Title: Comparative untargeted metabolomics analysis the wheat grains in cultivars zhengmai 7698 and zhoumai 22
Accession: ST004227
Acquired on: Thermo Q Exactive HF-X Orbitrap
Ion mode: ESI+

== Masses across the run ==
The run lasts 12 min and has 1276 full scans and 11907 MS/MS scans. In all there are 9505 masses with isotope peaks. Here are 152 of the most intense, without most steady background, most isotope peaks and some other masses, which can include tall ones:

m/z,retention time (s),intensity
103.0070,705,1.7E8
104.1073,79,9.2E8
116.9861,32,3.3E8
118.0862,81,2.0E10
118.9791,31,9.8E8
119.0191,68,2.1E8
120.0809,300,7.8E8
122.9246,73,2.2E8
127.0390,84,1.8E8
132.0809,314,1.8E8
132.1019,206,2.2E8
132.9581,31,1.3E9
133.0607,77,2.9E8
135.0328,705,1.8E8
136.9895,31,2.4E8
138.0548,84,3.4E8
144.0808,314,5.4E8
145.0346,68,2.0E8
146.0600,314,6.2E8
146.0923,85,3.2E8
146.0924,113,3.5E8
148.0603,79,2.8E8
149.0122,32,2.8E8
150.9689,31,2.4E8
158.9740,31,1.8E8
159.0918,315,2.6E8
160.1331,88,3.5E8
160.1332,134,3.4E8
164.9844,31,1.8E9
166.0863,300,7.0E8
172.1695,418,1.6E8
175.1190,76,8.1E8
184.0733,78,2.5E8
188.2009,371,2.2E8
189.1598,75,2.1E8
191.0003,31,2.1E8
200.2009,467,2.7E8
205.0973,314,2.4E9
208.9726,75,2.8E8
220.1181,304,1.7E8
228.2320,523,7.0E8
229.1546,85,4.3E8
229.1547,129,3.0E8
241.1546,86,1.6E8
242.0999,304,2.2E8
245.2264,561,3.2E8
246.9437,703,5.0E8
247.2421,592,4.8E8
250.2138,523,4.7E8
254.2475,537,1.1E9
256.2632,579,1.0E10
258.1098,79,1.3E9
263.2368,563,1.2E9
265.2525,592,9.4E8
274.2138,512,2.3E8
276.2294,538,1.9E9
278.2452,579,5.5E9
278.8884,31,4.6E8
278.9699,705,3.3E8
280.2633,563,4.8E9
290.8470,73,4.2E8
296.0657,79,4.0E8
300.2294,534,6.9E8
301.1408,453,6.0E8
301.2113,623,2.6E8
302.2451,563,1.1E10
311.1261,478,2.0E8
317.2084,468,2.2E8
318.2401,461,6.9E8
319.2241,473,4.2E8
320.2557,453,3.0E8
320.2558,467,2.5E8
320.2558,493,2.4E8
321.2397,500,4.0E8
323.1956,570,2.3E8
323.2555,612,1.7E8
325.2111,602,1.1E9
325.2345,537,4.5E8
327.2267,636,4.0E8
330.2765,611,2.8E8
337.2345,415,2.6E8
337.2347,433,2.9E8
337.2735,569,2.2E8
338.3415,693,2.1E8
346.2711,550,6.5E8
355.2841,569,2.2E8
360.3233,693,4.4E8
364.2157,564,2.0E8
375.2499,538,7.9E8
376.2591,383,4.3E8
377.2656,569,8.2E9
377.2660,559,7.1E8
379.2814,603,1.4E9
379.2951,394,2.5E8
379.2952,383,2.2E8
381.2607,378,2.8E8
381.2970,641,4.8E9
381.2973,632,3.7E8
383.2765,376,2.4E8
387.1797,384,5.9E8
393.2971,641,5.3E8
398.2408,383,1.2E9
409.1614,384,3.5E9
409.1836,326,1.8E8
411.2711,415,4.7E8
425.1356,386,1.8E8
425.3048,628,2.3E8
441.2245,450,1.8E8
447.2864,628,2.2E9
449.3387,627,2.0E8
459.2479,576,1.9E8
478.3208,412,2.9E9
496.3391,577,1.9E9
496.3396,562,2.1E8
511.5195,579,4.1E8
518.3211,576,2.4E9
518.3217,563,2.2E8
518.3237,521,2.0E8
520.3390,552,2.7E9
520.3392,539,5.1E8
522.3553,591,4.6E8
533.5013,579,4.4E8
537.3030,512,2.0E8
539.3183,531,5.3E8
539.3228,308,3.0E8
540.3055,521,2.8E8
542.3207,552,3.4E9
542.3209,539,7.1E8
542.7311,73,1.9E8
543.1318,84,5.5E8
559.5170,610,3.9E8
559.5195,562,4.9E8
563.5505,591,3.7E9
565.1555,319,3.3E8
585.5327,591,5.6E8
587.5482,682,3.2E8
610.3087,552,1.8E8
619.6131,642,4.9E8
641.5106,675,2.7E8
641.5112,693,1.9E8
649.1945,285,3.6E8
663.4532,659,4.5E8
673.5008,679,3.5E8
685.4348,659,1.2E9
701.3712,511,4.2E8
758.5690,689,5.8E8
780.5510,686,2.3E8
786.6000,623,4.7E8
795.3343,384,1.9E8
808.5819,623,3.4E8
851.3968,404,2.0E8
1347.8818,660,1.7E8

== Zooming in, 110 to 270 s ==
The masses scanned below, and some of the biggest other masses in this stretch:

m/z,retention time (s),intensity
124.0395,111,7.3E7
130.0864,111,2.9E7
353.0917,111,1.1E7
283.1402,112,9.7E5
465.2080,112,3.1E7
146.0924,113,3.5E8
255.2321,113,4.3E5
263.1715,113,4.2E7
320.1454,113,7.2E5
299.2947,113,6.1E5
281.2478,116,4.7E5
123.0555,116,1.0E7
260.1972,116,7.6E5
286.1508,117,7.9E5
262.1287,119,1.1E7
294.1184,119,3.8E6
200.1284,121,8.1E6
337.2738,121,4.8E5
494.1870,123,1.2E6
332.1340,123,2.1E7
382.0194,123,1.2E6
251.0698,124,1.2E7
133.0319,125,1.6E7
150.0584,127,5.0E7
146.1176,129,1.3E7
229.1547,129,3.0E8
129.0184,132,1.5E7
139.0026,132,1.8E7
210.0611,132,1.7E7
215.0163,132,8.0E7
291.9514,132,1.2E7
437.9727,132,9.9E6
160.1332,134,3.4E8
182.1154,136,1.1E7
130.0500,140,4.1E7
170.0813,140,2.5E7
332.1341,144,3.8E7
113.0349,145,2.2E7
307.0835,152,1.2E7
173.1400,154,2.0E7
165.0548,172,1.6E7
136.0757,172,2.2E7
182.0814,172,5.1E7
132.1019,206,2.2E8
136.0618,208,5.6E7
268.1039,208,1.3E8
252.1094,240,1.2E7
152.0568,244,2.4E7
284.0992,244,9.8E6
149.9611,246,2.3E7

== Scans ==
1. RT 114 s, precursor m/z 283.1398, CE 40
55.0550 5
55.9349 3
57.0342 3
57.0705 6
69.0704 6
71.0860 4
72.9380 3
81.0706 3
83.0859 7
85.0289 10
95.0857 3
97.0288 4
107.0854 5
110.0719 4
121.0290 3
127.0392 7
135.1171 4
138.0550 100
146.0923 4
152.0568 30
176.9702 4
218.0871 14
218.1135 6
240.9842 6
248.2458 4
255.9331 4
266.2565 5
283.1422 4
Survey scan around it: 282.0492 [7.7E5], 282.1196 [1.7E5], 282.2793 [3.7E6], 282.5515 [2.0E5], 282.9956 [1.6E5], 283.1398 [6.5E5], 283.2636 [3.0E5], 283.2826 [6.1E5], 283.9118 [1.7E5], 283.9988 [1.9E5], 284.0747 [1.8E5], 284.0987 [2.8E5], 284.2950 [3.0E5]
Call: Fragments with one fitting formula: 83.0859 C6H11+, 69.0704 C5H9+, 57.0705 C4H9+, 55.0550 C4H7+. No formula scored well. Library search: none. The spectrum may be mixed.

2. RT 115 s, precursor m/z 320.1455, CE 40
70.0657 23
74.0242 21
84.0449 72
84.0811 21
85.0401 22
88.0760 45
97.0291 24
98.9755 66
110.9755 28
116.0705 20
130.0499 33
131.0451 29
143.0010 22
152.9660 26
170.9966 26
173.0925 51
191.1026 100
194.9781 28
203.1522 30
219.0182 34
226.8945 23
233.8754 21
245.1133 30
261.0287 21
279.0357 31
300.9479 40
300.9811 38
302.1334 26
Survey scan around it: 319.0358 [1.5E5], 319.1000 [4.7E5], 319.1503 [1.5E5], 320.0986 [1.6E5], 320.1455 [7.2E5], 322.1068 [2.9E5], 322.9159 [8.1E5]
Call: Ion C12H22N3O7+, likely [M+H]+ of C12H21N3O7; structure open. Class: Carboxylic acids and derivatives.
Annotated peaks: m/z 245.1133 C10H17N2O5+ loss of C2H5NO2; m/z 191.1026 C7H15N2O4+ loss of C5H7NO3; m/z 173.0925 C7H13N2O3+ loss of C5H9NO4; m/z 131.0451 C4H7N2O3+ loss of C8H15NO4; m/z 130.0499 C5H8NO3+ loss of C7H14N2O4; m/z 116.0705 C5H10NO2+; m/z 97.0291 C5H5O2+; m/z 88.0760 C4H10NO+; m/z 85.0401 C3H5N2O+; m/z 84.0811 C5H10N+; m/z 84.0449 C4H6NO+; m/z 74.0242 C2H4NO2+; m/z 70.0657 C4H8N+

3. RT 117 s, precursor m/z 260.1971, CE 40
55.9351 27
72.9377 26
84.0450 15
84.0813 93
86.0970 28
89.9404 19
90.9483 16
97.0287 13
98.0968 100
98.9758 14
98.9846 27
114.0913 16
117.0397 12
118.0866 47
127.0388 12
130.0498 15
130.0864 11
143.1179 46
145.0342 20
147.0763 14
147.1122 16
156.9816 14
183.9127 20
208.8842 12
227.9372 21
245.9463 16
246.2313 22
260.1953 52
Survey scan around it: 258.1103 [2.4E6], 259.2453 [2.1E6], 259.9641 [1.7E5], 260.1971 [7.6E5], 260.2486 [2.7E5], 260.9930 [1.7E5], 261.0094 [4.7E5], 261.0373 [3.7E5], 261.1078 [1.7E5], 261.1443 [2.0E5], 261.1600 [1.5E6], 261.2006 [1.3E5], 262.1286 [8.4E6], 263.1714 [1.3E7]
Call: Candidate ion formulas, none certain: C12H26N3O3+, score 0.60. The first would be C12H25N3O3 as [M+H]+. If C12H26N3O3+: assigned ions: 147.0763 C5H11N2O3+, 143.1179 C7H15N2O+, 130.0864 C6H12NO2+, 130.0498 C5H8NO3+, 127.0388 C6H7O3+, 118.0866 C5H12NO2+, 114.0913 C6H12NO+, 98.0968 C6H12N+, 97.0287 C5H5O2+, 86.0970 C5H12N+, 84.0813 C5H10N+, 84.0450 C4H6NO+. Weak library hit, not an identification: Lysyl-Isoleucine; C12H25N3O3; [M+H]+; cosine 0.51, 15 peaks.

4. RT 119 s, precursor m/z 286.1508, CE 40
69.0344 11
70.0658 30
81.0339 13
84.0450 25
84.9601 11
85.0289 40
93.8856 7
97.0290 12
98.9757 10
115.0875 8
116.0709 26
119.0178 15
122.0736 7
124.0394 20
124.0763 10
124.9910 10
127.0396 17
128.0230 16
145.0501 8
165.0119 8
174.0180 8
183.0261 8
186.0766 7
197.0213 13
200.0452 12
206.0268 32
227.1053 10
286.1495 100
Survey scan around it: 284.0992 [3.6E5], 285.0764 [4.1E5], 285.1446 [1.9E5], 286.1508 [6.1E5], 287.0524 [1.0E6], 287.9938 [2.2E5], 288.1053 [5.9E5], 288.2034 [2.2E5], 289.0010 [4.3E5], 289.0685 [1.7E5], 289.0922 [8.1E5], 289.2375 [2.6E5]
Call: Fragments with one fitting formula: 124.0394 C6H6NO2+, 115.0875 C5H11N2O+, 85.0289 C4H5O2+, 84.0450 C4H6NO+, 81.0339 C5H5O+, 70.0658 C4H8N+, 69.0344 C4H5O+. Commonly read as 84.0450 (glutamate or glutamine fragment), 70.0658 (proline immonium), though other structures fit. No formula scored well. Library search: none.

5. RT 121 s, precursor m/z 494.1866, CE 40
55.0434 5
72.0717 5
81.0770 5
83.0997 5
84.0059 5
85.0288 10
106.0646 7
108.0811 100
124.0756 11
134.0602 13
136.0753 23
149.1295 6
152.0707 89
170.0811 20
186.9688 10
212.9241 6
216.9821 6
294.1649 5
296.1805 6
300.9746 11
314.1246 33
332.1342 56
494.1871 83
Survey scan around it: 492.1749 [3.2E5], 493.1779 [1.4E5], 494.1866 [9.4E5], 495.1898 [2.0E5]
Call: Ion C20H32NO13+, likely [M+H]+ of C20H31NO13; structure open. Class: Pyridines and derivatives.
Annotated peaks: m/z 494.1871 C20H32NO13+ precursor; m/z 332.1342 C14H22NO8+ loss of C6H10O5; m/z 314.1246 C14H20NO7+ loss of C6H12O6; m/z 170.0811 C8H12NO3+; m/z 152.0707 C8H10NO2+; m/z 136.0753 C8H10NO+; m/z 134.0602 C8H8NO+; m/z 124.0756 C7H10NO+; m/z 108.0811 C7H10N+; m/z 106.0646 C7H8N+; m/z 85.0288 C4H5O2+
Possible structures for C20H31NO13 [M+H]+ (probability): Cc1ncc(COC2OC(CO)C(OC3OC(CO)C(O)C(O)C3O)C(O)C2O)c(CO)c1O 0.09; Cc1ncc(COC2(COC3(CO)OC(CO)C(O)C3O)OC(CO)C(O)C2O)c(CO)c1O 0.06; Cc1ncc(CO)c(COC2OC(COC3OC(CO)C(O)C(O)C3O)C(O)C(O)C2O)c1O 0.05; Cc1ncc(COC2OC(CO)C(O)C(O)C2O)c(COC2OC(CO)C(O)C(O)C2O)c1O (in silico) 0.05; none of these 0.75

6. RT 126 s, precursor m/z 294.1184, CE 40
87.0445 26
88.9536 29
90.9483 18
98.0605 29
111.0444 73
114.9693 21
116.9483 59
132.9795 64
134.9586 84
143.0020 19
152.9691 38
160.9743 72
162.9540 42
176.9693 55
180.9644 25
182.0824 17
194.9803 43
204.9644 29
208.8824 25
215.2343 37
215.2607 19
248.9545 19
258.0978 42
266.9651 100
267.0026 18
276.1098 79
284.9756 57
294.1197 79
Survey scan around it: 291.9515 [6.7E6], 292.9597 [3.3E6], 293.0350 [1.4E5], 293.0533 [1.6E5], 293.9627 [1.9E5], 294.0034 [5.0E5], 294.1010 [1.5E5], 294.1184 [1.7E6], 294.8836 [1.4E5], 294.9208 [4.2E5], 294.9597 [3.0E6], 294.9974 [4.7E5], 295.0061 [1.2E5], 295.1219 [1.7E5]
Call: Ion C11H20NO8+, likely [M+H]+ of C11H19NO8; structure open. Much of the strong signal is not assigned to this ion.

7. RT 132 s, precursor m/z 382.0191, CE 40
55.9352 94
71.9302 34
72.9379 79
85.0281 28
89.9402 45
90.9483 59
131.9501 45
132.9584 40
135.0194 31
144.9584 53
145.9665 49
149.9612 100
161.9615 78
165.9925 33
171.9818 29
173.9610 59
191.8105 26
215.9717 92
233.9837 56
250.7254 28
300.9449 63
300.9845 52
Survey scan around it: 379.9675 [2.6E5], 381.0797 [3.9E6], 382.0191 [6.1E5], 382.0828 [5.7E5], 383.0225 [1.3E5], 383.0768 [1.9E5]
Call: Likely inorganic or metal-containing ion.

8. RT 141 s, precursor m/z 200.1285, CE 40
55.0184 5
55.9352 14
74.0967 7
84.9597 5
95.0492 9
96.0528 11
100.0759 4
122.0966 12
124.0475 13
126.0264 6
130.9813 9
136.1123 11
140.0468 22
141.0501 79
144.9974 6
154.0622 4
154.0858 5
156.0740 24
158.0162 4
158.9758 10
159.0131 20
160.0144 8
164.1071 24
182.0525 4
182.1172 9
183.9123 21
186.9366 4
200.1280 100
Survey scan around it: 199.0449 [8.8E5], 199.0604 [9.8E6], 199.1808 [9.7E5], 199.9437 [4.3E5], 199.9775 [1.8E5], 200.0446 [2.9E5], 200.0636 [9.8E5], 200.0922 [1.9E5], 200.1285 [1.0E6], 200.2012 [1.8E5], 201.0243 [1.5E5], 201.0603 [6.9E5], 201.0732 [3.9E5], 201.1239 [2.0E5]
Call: Tentative composition C10H18NO3+. This spectrum alone may not be enough to confirm it. The spectrum may be mixed.

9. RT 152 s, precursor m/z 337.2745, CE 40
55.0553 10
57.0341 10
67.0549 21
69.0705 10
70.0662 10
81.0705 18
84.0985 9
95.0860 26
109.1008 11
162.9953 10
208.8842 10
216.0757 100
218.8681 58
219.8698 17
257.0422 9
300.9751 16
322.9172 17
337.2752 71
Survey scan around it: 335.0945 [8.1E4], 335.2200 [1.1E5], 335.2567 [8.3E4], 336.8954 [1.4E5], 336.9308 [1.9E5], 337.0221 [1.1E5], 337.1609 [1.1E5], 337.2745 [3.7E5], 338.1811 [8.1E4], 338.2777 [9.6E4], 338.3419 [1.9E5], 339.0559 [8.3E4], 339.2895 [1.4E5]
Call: Tentative composition C21H37O3+. A better scan would help confirm this. Much of the strong signal is not assigned to this ion. The spectrum may be mixed.

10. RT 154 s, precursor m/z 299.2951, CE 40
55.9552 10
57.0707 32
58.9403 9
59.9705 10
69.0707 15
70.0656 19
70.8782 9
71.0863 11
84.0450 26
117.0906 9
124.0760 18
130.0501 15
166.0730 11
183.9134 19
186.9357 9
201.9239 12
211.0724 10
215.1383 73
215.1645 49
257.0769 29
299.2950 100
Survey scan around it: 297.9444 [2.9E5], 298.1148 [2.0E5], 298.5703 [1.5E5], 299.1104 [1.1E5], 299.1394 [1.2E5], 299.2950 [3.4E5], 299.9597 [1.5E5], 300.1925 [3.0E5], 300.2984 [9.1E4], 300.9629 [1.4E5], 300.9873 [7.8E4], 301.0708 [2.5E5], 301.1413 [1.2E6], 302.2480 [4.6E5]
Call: Fragments with one fitting formula: 84.0450 C4H6NO+, 71.0863 C5H11+, 70.0656 C4H8N+, 69.0707 C5H9+, 57.0707 C4H9+. Commonly read as 84.0450 (glutamate or glutamine fragment), 70.0656 (proline immonium), though other structures fit. No formula scored well. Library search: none. The spectrum may be mixed.

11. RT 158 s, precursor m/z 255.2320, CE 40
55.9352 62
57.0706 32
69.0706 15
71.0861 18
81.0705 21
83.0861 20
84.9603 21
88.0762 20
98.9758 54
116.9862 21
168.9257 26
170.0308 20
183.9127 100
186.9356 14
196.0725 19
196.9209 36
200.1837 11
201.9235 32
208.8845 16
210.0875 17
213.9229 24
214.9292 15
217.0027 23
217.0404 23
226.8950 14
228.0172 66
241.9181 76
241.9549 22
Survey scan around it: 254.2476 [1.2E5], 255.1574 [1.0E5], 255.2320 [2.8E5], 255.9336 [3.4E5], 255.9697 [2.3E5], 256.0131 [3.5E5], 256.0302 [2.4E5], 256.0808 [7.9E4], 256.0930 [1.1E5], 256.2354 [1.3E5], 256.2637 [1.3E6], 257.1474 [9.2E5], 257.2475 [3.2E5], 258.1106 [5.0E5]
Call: Fragments with one fitting formula: 83.0861 C6H11+, 81.0705 C6H9+, 71.0861 C5H11+, 69.0706 C5H9+, 57.0706 C4H9+. No formula scored well. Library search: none. The spectrum may be mixed.

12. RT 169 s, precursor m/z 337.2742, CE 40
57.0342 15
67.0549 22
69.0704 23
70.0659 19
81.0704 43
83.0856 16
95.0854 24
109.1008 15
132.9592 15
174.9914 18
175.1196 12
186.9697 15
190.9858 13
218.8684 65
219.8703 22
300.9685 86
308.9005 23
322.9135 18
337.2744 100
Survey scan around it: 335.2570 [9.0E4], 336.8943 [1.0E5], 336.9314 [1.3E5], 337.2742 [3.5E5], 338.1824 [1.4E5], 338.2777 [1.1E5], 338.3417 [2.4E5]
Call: Fragments with one fitting formula: 109.1008 C8H13+, 95.0854 C7H11+, 83.0856 C6H11+, 81.0704 C6H9+, 70.0659 C4H8N+, 69.0704 C5H9+, 67.0549 C5H7+, 57.0342 C3H5O+. Commonly read as 70.0659 (proline immonium), though other structures fit. No formula scored well. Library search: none.

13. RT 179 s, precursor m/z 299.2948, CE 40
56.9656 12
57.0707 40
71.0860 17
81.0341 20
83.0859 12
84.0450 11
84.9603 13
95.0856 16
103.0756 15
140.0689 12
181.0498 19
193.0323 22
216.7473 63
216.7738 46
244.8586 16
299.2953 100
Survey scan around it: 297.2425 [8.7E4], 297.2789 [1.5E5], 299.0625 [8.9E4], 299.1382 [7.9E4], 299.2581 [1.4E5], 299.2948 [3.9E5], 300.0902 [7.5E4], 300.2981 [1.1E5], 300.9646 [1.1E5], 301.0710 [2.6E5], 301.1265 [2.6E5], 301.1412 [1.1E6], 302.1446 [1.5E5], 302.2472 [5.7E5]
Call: Tentative composition C19H39O2+.

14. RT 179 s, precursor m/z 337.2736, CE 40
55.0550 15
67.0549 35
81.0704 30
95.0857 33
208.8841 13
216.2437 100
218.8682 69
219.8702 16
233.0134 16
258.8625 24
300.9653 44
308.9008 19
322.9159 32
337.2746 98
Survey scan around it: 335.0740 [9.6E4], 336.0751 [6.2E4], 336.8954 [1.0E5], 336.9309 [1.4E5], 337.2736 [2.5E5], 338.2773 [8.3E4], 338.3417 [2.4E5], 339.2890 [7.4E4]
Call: Tentative composition C21H37O3+. A better scan would help confirm this.

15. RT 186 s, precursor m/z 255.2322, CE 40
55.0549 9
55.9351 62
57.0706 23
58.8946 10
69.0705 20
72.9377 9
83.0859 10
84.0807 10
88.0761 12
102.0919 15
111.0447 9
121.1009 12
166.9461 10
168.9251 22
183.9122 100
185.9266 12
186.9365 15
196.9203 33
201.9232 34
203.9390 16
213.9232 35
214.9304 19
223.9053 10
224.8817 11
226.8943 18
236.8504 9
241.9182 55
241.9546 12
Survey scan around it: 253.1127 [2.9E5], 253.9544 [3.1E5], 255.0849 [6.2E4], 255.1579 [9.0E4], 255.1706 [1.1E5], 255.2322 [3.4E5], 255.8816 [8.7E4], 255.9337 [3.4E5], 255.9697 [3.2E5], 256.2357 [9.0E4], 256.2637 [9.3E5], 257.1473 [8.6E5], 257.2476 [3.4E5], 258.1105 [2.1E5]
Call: Fragments with one fitting formula: 83.0859 C6H11+, 69.0705 C5H9+, 57.0706 C4H9+, 55.0549 C4H7+. No formula scored well. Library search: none. The spectrum may be mixed.

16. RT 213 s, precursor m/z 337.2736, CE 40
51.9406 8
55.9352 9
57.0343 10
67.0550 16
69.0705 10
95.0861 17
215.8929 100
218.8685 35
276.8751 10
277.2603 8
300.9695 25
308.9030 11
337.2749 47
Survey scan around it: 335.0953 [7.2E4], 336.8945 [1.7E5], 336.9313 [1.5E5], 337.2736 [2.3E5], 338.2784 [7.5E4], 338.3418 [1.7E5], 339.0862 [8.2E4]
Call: Tentative composition C21H37O3+. Much of the strong signal is not assigned to this ion. The spectrum may be mixed.

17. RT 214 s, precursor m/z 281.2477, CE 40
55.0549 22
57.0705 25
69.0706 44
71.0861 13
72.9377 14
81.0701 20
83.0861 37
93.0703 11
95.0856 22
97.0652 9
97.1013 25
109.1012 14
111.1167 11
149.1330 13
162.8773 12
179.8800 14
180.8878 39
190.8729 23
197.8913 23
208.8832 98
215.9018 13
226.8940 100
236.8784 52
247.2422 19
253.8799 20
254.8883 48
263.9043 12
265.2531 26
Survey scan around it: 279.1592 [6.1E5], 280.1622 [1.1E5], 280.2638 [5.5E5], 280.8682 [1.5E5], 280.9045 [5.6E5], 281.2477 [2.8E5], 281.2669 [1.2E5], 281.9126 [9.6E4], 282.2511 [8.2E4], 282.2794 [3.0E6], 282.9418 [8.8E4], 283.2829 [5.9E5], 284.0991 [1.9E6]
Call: Tentative composition C18H33O2+. This spectrum alone may not be enough to confirm it. Much of the strong signal is not assigned to this ion. The spectrum may be mixed.

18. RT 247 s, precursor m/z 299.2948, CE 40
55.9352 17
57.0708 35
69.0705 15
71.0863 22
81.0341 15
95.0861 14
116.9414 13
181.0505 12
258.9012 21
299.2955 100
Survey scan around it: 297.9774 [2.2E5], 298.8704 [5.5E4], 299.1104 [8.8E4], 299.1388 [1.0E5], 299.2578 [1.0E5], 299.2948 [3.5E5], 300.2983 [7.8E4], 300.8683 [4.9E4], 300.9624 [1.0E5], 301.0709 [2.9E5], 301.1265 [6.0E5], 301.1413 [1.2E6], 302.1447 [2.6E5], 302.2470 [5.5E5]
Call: Ion C19H39O2+, likely [M+H]+ of C19H38O2; structure open.
Annotated peaks: m/z 299.2955 C19H39O2+ precursor; m/z 95.0861 C7H11+; m/z 71.0863 C5H11+; m/z 69.0705 C5H9+; m/z 57.0708 C4H9+

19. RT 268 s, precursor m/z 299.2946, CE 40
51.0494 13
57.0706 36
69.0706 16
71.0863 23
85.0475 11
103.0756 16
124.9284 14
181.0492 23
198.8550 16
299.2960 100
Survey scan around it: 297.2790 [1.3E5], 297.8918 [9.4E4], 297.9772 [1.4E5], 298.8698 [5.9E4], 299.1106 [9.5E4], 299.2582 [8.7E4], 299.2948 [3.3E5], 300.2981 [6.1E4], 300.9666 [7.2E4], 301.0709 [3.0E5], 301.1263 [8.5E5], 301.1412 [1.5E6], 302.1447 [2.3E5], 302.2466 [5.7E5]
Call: The ion is C19H39O2+.
Annotated peaks: m/z 299.2960 C19H39O2+ precursor; m/z 103.0756 C5H11O2+ loss of C14H28; m/z 71.0863 C5H11+; m/z 69.0706 C5H9+; m/z 57.0706 C4H9+
Possible structures for C19H38O2 [M+H]+ (probability): Methyl stearate, CCCCCCCCCCCCCCCCCC(=O)OC 0.44; Isopropyl palmitate, CCCCCCCCCCCCCCCC(=O)OC(C)C 0.11; pristanate, CC(C)CCCC(C)CCCC(C)CCCC(C)C(=O)O 0.08; FA 19:0, CCCCCCCCCCCCCCCCCCC(=O)O 0.06; none of these 0.31

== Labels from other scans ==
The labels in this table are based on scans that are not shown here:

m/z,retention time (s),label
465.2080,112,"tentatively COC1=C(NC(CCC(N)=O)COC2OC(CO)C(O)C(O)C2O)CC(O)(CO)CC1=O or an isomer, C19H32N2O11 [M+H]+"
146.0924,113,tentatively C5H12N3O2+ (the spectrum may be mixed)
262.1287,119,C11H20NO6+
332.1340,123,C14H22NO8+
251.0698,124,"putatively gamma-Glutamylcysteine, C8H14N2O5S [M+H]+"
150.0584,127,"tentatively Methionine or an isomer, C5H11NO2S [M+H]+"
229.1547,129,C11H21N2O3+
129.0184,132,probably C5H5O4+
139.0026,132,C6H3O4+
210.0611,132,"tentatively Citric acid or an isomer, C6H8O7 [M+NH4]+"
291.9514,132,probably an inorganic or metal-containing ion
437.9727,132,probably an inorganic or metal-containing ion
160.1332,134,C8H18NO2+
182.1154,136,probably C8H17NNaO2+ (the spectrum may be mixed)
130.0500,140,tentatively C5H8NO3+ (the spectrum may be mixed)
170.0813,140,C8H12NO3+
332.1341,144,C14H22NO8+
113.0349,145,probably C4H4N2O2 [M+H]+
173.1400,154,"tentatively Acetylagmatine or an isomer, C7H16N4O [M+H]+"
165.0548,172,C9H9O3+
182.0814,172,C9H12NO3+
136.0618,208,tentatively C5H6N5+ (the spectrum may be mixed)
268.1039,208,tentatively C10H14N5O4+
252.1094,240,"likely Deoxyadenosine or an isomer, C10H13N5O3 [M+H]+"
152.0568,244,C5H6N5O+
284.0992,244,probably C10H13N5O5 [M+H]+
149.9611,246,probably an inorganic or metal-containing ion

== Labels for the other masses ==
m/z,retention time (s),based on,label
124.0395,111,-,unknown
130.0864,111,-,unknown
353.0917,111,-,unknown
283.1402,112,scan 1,unknown
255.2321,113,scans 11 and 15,unknown
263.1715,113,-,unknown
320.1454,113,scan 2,probably C12H21N3O7 [M+H]+
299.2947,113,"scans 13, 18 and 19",probably C19H38O2 [M+H]+
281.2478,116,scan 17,tentatively C18H33O2+ (the spectrum may be mixed)
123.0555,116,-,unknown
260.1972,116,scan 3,unknown
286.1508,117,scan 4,unknown
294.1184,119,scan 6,probably C11H19NO8 [M+H]+ (the spectrum may be mixed)
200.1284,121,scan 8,tentatively C10H18NO3+ (the spectrum may be mixed)
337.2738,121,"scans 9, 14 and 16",tentatively C21H37O3+ (the spectrum may be mixed)
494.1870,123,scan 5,probably C20H31NO13 [M+H]+
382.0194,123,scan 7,probably an inorganic or metal-containing ion
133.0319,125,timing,probably [M+H-NH3]+ of the molecule that gives 150.0584 (tentatively Methionine or an isomer)
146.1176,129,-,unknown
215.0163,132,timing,probably [M+Na]+ of the molecule that gives 210.0611 (tentatively Citric acid or an isomer)
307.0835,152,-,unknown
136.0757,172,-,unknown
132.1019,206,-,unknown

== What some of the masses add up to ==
- At 127 s, 2 masses probably come from one molecule, tentatively Methionine or an isomer (C5H11NO2S): 150.0584 [M+H]+ and 133.0319 [M+H-NH3]+.
- At 132 s, 2 masses probably come from one molecule, tentatively Citric acid or an isomer (C6H8O7): 210.0611 [M+NH4]+ and 215.0163 [M+Na]+.